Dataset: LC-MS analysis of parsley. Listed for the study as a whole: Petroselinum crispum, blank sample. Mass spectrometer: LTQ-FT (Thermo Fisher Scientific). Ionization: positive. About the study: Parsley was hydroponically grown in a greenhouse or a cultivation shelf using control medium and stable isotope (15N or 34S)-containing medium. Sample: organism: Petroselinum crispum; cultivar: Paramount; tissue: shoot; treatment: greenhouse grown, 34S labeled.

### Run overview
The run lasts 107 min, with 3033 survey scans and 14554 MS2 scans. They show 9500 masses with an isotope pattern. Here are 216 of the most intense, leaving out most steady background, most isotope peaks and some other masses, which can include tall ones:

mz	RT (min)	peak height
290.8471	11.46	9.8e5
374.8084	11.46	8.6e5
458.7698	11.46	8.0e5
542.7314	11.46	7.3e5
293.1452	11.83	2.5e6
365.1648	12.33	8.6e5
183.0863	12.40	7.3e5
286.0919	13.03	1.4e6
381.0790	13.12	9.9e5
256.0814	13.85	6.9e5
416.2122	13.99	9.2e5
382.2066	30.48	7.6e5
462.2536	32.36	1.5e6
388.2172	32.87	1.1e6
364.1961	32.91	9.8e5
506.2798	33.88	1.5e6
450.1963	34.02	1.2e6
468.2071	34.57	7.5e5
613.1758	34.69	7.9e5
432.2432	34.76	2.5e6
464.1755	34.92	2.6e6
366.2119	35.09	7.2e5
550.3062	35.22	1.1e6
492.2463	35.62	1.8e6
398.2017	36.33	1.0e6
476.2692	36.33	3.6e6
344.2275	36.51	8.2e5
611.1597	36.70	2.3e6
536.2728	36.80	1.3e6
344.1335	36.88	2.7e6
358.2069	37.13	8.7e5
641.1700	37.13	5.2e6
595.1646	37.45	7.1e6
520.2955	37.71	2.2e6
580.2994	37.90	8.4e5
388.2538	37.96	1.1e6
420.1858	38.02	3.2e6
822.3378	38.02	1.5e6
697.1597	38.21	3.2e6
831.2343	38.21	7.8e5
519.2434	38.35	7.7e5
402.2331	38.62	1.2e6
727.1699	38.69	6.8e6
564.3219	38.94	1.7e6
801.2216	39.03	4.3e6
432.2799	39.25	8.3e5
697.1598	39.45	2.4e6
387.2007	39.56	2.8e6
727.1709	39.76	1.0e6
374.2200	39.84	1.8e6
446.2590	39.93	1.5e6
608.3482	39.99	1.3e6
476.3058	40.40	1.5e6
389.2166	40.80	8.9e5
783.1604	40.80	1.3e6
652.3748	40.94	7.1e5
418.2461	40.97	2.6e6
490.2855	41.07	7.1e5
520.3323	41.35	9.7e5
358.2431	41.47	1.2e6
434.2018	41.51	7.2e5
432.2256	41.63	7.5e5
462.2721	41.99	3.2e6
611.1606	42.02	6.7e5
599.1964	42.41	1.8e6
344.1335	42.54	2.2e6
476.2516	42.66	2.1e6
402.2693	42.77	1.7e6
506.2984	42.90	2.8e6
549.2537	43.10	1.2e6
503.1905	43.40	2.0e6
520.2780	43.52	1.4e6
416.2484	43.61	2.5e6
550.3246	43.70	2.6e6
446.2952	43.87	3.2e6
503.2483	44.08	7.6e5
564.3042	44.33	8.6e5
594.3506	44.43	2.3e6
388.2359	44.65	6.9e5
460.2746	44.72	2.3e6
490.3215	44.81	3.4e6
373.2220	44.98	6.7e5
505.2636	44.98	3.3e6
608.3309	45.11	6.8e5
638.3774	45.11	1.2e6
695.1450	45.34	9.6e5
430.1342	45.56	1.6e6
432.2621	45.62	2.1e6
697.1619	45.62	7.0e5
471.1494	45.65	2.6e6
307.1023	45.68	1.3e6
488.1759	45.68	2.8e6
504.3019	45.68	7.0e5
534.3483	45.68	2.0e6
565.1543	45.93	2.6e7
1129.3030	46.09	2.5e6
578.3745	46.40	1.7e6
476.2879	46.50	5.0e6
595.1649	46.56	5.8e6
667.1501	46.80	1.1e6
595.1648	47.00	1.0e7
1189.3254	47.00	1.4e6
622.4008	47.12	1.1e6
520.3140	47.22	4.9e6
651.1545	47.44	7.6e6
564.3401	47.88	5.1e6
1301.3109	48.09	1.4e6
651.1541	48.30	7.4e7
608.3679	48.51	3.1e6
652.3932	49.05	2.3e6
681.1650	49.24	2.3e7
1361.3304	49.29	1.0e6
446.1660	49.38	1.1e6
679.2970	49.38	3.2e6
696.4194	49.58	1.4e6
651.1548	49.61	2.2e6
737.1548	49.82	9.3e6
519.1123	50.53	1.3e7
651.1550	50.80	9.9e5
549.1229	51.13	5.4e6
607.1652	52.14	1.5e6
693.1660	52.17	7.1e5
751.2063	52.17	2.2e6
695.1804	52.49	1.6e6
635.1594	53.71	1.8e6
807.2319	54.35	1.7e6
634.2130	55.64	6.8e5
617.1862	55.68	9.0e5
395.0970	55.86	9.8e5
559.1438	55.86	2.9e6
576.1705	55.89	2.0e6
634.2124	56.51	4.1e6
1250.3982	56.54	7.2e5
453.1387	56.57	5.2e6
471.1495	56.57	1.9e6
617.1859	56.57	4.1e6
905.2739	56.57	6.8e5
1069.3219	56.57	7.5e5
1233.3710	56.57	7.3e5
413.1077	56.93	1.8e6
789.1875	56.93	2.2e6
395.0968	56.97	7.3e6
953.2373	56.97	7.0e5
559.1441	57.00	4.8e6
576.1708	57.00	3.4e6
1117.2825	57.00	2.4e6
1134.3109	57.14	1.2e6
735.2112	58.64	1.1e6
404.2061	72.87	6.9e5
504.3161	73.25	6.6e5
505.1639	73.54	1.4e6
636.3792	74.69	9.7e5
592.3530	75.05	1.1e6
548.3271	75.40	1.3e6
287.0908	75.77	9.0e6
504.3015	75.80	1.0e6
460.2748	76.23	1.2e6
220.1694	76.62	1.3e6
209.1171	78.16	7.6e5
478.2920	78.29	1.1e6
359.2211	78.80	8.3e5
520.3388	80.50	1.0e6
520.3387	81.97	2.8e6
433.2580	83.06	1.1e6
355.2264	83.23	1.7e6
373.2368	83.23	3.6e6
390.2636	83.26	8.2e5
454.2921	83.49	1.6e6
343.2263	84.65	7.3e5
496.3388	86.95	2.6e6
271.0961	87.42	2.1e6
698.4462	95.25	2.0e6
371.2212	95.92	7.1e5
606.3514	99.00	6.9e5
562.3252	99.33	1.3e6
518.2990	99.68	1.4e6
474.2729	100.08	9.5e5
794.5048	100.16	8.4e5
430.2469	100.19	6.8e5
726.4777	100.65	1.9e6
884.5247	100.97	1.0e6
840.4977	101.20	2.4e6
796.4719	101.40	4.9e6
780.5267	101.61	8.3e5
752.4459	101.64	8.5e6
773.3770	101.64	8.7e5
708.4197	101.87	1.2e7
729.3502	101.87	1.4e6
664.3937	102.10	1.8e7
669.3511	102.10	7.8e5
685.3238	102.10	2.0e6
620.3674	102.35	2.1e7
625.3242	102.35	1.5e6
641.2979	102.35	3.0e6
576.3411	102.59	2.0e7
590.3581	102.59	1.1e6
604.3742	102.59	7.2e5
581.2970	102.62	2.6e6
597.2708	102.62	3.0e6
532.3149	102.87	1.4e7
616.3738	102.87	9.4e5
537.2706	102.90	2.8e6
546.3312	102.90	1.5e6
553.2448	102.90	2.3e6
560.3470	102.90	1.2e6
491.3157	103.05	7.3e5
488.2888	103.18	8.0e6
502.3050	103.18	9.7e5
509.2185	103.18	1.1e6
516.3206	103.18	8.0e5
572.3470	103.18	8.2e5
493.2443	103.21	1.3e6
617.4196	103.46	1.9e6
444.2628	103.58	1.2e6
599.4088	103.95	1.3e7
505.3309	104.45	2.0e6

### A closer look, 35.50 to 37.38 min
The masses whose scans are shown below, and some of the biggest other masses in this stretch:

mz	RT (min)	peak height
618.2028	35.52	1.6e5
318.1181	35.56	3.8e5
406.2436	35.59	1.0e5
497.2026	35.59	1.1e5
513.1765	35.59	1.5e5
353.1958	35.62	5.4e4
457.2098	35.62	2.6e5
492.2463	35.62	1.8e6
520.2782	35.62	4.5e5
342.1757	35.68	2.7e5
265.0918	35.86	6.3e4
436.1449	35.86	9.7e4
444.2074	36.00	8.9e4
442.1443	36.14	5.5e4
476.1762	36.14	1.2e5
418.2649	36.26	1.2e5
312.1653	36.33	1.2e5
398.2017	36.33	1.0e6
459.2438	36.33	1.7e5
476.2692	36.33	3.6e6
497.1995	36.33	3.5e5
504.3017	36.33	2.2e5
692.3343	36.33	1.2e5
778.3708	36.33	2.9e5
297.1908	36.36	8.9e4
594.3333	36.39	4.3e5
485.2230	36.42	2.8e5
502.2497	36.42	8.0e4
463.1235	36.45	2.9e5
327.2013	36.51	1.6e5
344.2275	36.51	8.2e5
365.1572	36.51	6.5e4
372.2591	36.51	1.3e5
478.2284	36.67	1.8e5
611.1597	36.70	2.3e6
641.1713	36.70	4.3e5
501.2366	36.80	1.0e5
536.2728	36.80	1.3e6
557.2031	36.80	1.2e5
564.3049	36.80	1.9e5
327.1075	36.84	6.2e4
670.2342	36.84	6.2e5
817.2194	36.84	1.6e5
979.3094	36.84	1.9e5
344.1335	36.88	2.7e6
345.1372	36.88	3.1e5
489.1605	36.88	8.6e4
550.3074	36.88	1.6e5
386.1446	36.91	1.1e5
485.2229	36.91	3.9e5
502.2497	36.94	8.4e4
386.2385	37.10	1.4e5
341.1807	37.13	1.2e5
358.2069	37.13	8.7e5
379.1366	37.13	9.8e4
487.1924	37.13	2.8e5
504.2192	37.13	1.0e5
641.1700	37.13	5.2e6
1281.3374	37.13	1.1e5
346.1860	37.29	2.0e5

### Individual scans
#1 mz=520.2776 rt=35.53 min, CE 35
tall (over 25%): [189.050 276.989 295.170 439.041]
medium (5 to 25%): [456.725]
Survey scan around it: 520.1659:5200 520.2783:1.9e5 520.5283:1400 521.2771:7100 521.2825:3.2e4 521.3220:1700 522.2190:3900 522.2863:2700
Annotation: Tentative formulas, best first: C23H43N3O8P+, score 0.44.

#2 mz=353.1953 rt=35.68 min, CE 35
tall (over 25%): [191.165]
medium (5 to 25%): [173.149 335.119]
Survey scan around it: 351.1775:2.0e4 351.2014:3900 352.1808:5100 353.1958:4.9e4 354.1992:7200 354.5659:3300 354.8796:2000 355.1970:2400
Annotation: Tentative formulas, best first: C19H29O6+, score 0.36.

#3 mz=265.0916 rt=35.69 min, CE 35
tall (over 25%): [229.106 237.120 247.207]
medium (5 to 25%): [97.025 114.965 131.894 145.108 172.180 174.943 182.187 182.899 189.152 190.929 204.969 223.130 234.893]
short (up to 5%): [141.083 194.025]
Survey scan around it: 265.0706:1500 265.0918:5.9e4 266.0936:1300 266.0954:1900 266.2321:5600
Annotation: No annotation.

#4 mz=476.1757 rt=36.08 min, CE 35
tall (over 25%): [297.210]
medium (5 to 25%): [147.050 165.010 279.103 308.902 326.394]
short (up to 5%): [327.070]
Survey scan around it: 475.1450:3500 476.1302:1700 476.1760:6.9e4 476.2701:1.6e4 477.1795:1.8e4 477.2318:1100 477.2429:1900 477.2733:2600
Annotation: Ion formula C20H30NO12+; adduct and structure open. This scan alone may not settle the call. Much of the strong signal is not assigned to this ion.

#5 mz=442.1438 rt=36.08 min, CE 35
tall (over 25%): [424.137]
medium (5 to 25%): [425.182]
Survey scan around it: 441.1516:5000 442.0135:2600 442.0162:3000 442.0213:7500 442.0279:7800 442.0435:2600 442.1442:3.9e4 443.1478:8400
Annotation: Not annotated.

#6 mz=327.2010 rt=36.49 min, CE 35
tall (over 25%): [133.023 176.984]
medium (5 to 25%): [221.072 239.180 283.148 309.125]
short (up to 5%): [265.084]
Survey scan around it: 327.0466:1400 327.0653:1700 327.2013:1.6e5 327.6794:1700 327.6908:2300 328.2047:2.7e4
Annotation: Ion formula C14H31O8+; adduct and structure open. This scan alone may not settle the call. Much of the strong signal is not assigned to this ion.

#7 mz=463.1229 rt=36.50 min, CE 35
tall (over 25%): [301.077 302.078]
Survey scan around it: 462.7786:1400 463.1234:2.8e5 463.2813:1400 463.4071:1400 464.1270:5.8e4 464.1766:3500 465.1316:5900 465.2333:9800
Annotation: Ion formula C22H23O11+; adduct and structure open. Confidence 0.96.
Chance of each structure for C22H22O11 [M+H]+: COc1cc(O)c2c(=O)c(OC3OC(CO)C(O)C(O)C3O)c(-c3ccc(O)cc3)oc2c1 0.07; Leptosin, COc1c(OC2OC(CO)C(O)C(O)C2O)ccc2c1OC(=Cc1ccc(O)c(O)c1)C2=O 0.05; not listed 0.88

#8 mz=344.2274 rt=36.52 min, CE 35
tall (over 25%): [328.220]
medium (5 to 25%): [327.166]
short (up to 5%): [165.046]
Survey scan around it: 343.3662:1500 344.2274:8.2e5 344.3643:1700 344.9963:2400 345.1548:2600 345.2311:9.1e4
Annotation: Best ion formula, uncertain: C14H34NO8+. Another ion of the same compound would help confirm this. Much of the strong signal is not assigned to this ion.

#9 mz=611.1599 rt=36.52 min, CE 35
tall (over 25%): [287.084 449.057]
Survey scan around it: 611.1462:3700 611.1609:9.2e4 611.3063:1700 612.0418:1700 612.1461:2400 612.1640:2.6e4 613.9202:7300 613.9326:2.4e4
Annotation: Ion formula C27H31O16+; adduct and structure open. Confidence 0.99.

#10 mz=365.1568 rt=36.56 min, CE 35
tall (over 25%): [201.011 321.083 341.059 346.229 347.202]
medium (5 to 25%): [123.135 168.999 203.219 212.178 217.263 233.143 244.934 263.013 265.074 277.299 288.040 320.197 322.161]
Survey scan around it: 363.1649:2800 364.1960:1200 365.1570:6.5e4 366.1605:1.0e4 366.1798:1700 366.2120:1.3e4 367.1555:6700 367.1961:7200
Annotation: Ion formula C14H30KO8+; adduct and structure open. Another ion of the same compound would help confirm this. Much of the strong signal is not assigned to this ion.

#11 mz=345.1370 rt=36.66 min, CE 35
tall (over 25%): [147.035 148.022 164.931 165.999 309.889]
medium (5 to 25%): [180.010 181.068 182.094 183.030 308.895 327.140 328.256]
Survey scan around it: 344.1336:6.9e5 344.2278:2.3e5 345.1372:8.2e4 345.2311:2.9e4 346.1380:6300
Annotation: Best ion formula, uncertain: C15H22NO8+. What was isolated is the M+1 isotope of that ion.

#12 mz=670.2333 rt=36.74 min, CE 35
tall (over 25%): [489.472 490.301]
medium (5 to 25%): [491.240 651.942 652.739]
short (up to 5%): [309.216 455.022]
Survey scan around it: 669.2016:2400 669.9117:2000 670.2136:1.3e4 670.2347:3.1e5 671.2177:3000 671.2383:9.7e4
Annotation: Ion formula C30H40NO16+; adduct and structure open. Another ion of the same compound would help confirm this. Much of the strong signal is not assigned to this ion.

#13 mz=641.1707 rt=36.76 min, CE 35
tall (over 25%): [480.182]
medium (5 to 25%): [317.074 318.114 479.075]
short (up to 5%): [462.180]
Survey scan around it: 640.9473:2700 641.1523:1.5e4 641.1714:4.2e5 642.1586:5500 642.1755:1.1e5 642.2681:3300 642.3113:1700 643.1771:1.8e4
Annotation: Best ion formula, uncertain: C28H33O17+. This scan alone may not settle the call.

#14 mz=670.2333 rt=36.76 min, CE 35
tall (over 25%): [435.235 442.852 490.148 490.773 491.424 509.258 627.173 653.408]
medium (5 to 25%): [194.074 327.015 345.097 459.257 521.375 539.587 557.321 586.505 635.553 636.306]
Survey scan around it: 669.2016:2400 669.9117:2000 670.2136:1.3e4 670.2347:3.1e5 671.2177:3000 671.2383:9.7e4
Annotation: Best ion formula, uncertain: C30H40NO16+. Much of the strong signal is not assigned to this ion.

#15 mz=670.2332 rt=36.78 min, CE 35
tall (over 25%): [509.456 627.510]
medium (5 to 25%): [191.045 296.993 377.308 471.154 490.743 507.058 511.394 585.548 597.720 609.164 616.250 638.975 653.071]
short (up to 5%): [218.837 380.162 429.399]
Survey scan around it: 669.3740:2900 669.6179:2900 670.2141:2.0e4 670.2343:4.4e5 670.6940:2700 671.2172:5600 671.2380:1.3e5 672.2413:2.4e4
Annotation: Ion formula C30H40NO16+; adduct and structure open. Another ion of the same compound would help confirm this. Much of the strong signal is not assigned to this ion.

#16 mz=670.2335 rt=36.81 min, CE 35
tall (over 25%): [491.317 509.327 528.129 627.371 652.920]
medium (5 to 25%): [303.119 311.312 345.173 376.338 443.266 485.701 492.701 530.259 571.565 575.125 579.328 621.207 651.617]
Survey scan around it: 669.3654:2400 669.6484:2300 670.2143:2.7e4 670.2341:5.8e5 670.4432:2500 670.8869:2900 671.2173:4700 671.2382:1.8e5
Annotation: Ion formula C30H40NO16+; adduct and structure open. Another ion of the same compound would help confirm this. Much of the strong signal is not assigned to this ion.

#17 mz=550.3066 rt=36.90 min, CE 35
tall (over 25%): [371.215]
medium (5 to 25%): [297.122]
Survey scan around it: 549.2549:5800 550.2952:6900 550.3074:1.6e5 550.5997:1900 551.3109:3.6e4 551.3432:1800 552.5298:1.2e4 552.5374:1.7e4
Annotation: Tentative formulas, best first: C22H48NO14+, score 0.47.

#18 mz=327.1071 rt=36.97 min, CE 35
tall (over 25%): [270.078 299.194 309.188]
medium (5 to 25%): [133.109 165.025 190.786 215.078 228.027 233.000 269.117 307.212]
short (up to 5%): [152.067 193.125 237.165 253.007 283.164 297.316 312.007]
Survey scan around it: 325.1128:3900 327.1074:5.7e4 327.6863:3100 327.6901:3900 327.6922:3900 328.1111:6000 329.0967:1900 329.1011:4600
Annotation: Best ion formula, uncertain: C15H19O8+. Another ion of the same compound would help confirm this. Much of the strong signal is not assigned to this ion.

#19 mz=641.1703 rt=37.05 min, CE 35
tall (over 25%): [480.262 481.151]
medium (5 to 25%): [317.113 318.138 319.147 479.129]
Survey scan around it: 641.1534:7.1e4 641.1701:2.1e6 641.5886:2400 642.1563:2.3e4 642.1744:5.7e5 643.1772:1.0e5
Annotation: Ion formula C28H33O17+; adduct and structure open. This scan alone may not settle the call.

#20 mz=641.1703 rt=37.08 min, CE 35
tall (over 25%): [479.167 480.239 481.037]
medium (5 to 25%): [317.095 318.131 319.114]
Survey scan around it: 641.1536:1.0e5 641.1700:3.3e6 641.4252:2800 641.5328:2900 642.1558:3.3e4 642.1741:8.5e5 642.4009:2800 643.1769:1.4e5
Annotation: Best ion formula, uncertain: C28H33O17+. This scan alone may not settle the call. Much of the strong signal is not assigned to this ion.

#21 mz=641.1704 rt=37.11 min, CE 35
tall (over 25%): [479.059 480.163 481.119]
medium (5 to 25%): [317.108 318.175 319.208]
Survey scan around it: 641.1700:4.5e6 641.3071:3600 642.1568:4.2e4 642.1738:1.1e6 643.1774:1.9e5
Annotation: Isorhamnetin-3,7-di-O-glucoside, COc1cc(-c2oc3cc(OC4OC(CO)C(O)C(O)C4O)cc(O)c3c(=O)c2OC2OC(CO)C(O)C(O)C2O)ccc1O or a close isomer (C28H32O17, [M+H]+). Confidence 0.93. Likely class: Flavonoids. This scan alone may not settle the call.

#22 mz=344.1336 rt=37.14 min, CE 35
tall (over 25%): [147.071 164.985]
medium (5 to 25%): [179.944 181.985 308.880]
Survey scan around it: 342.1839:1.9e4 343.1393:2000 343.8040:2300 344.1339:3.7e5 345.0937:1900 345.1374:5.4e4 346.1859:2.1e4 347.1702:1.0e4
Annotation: Ion formula C15H22NO8+; adduct and structure open. This scan alone may not settle the call. Much of the strong signal is not assigned to this ion.

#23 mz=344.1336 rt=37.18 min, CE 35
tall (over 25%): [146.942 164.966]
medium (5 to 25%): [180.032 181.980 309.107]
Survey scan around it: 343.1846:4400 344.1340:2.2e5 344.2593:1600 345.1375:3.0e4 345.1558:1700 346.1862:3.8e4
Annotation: Ion formula C15H22NO8+; adduct and structure open. This scan alone may not settle the call. Confidence 0.96.
Chance of each structure for C15H18O8 [M+NH4]+: Coumaroyl Hexoside, O=C(C=Cc1ccc(O)cc1)OC1OC(CO)C(O)C(O)C1O 0.16; O=C(O)C=Cc1ccc(OC2OC(CO)C(O)C(O)C2O)cc1 0.10; O=C(C=Cc1ccc(O)cc1)OCC1OC(O)C(O)C(O)C1O 0.03; not listed 0.71

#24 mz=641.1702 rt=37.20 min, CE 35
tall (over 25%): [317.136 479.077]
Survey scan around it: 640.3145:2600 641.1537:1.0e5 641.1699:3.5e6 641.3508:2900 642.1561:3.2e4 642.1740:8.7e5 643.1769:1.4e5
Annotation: Ion formula C28H33O17+; adduct and structure open. This scan alone may not settle the call. Much of the strong signal is not assigned to this ion.

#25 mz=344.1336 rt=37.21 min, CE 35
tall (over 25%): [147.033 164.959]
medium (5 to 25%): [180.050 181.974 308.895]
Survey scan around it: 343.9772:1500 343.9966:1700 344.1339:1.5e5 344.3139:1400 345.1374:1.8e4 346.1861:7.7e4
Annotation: Ion formula C15H22NO8+; adduct and structure open. This scan alone may not settle the call. Much of the strong signal is not assigned to this ion.

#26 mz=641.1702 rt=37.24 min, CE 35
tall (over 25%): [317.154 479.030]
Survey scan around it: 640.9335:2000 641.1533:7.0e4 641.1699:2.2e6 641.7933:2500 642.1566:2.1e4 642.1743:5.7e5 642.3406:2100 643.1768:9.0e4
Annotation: Best ion formula, uncertain: C28H33O17+. This scan alone may not settle the call. Confidence 0.73.
Chance of each structure for C28H33O17 [M]+: Petunidin 3,5-O-diglucoside, COc1cc(-c2[o+]c3cc(O)cc(OC4OC(CO)C(O)C(O)C4O)c3cc2OC2OC(CO)C(O)C(O)C2O)cc(O)c1O 0.24; COc1cc(-c2[o+]c3cc(OC4OC(CO)C(O)C(O)C4O)cc(O)c3cc2OC2OC(CO)C(O)C(O)C2O)cc(O)c1O 0.03; not listed 0.73

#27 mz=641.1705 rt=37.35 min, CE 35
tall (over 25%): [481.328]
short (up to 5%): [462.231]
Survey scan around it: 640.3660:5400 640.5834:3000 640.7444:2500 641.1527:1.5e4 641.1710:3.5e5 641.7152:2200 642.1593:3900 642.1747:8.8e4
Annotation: Best ion formula, uncertain: C28H33O17+. This scan alone may not settle the call. Much of the strong signal is not assigned to this ion.

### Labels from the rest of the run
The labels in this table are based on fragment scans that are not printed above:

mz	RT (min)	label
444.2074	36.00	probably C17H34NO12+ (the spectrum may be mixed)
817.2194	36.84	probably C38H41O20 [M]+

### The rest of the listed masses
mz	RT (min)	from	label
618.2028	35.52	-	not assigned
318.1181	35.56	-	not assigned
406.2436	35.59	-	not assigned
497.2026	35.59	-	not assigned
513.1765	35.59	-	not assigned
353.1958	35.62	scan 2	not assigned
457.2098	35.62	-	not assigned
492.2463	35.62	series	likely an ethoxylated polymer, one of a series 44.026 Da apart in neutral mass
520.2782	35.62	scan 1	not assigned
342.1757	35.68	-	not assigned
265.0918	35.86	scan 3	not assigned
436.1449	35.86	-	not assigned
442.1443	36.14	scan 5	not assigned
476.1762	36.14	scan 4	probably C20H30NO12+ (the spectrum may be mixed)
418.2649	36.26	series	likely an ethoxylated polymer, one of a series 44.026 Da apart in neutral mass
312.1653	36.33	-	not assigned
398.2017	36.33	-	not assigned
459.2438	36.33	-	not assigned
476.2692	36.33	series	likely an ethoxylated polymer, one of a series 44.026 Da apart in neutral mass
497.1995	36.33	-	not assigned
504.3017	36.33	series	likely an ethoxylated polymer, one of a series 44.026 Da apart in neutral mass
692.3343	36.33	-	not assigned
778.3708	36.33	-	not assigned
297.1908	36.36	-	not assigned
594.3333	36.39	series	likely an ethoxylated polymer, one of a series 44.026 Da apart in neutral mass
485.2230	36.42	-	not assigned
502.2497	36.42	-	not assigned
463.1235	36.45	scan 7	C22H23O11+
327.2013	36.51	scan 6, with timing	probably [M+H]+ of the molecule that gives 365.1572 (C14H30O8)
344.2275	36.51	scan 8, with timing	probably [M+NH4]+ of the molecule that gives 365.1572 (C14H30O8)
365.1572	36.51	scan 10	probably C14H30KO8+ (the spectrum may be mixed), which with 327.2013 and 344.2275 fits [M+K]+ of C14H30O8
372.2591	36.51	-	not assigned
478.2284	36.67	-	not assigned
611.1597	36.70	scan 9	C27H31O16+
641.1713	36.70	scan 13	tentatively C28H33O17+
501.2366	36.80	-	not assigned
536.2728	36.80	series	likely an ethoxylated polymer, one of a series 44.026 Da apart in neutral mass
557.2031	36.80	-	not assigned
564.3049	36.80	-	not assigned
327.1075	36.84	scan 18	tentatively C15H19O8+ (the spectrum may be mixed)
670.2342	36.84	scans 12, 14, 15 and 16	probably C30H40NO16+ (the spectrum may be mixed)
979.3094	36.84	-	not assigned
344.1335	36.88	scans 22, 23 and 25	probably C15H22NO8+ (the spectrum may be mixed)
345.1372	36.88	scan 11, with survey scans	probably an isotope peak of 344.1335
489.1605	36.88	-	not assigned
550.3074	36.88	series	likely an ethoxylated polymer, one of a series 44.026 Da apart in neutral mass
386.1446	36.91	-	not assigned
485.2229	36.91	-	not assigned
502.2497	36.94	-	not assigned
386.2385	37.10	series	likely an ethoxylated polymer, one of a series 44.026 Da apart in neutral mass
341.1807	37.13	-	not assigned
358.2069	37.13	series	likely an ethoxylated polymer, one of a series 44.026 Da apart in neutral mass
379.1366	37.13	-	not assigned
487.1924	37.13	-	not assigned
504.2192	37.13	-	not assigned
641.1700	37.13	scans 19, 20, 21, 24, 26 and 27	likely Isorhamnetin-3,7-di-O-glucoside or an isomer, C28H32O17 [M+H]+
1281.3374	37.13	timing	probably [2M+H]+ of the molecule that gives 641.1700 (likely Isorhamnetin-3,7-di-O-glucoside or an isomer)
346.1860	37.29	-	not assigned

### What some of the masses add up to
- At 36.51 min, 3 masses probably come from one molecule, C14H30O8: 365.1572 [M+K]+, 327.2013 [M+H]+ and 344.2275 [M+NH4]+.
- At 37.13 min, 2 masses probably come from one molecule, likely Isorhamnetin-3,7-di-O-glucoside or an isomer (C28H32O17): 641.1700 [M+H]+ and 1281.3374 [2M+H]+.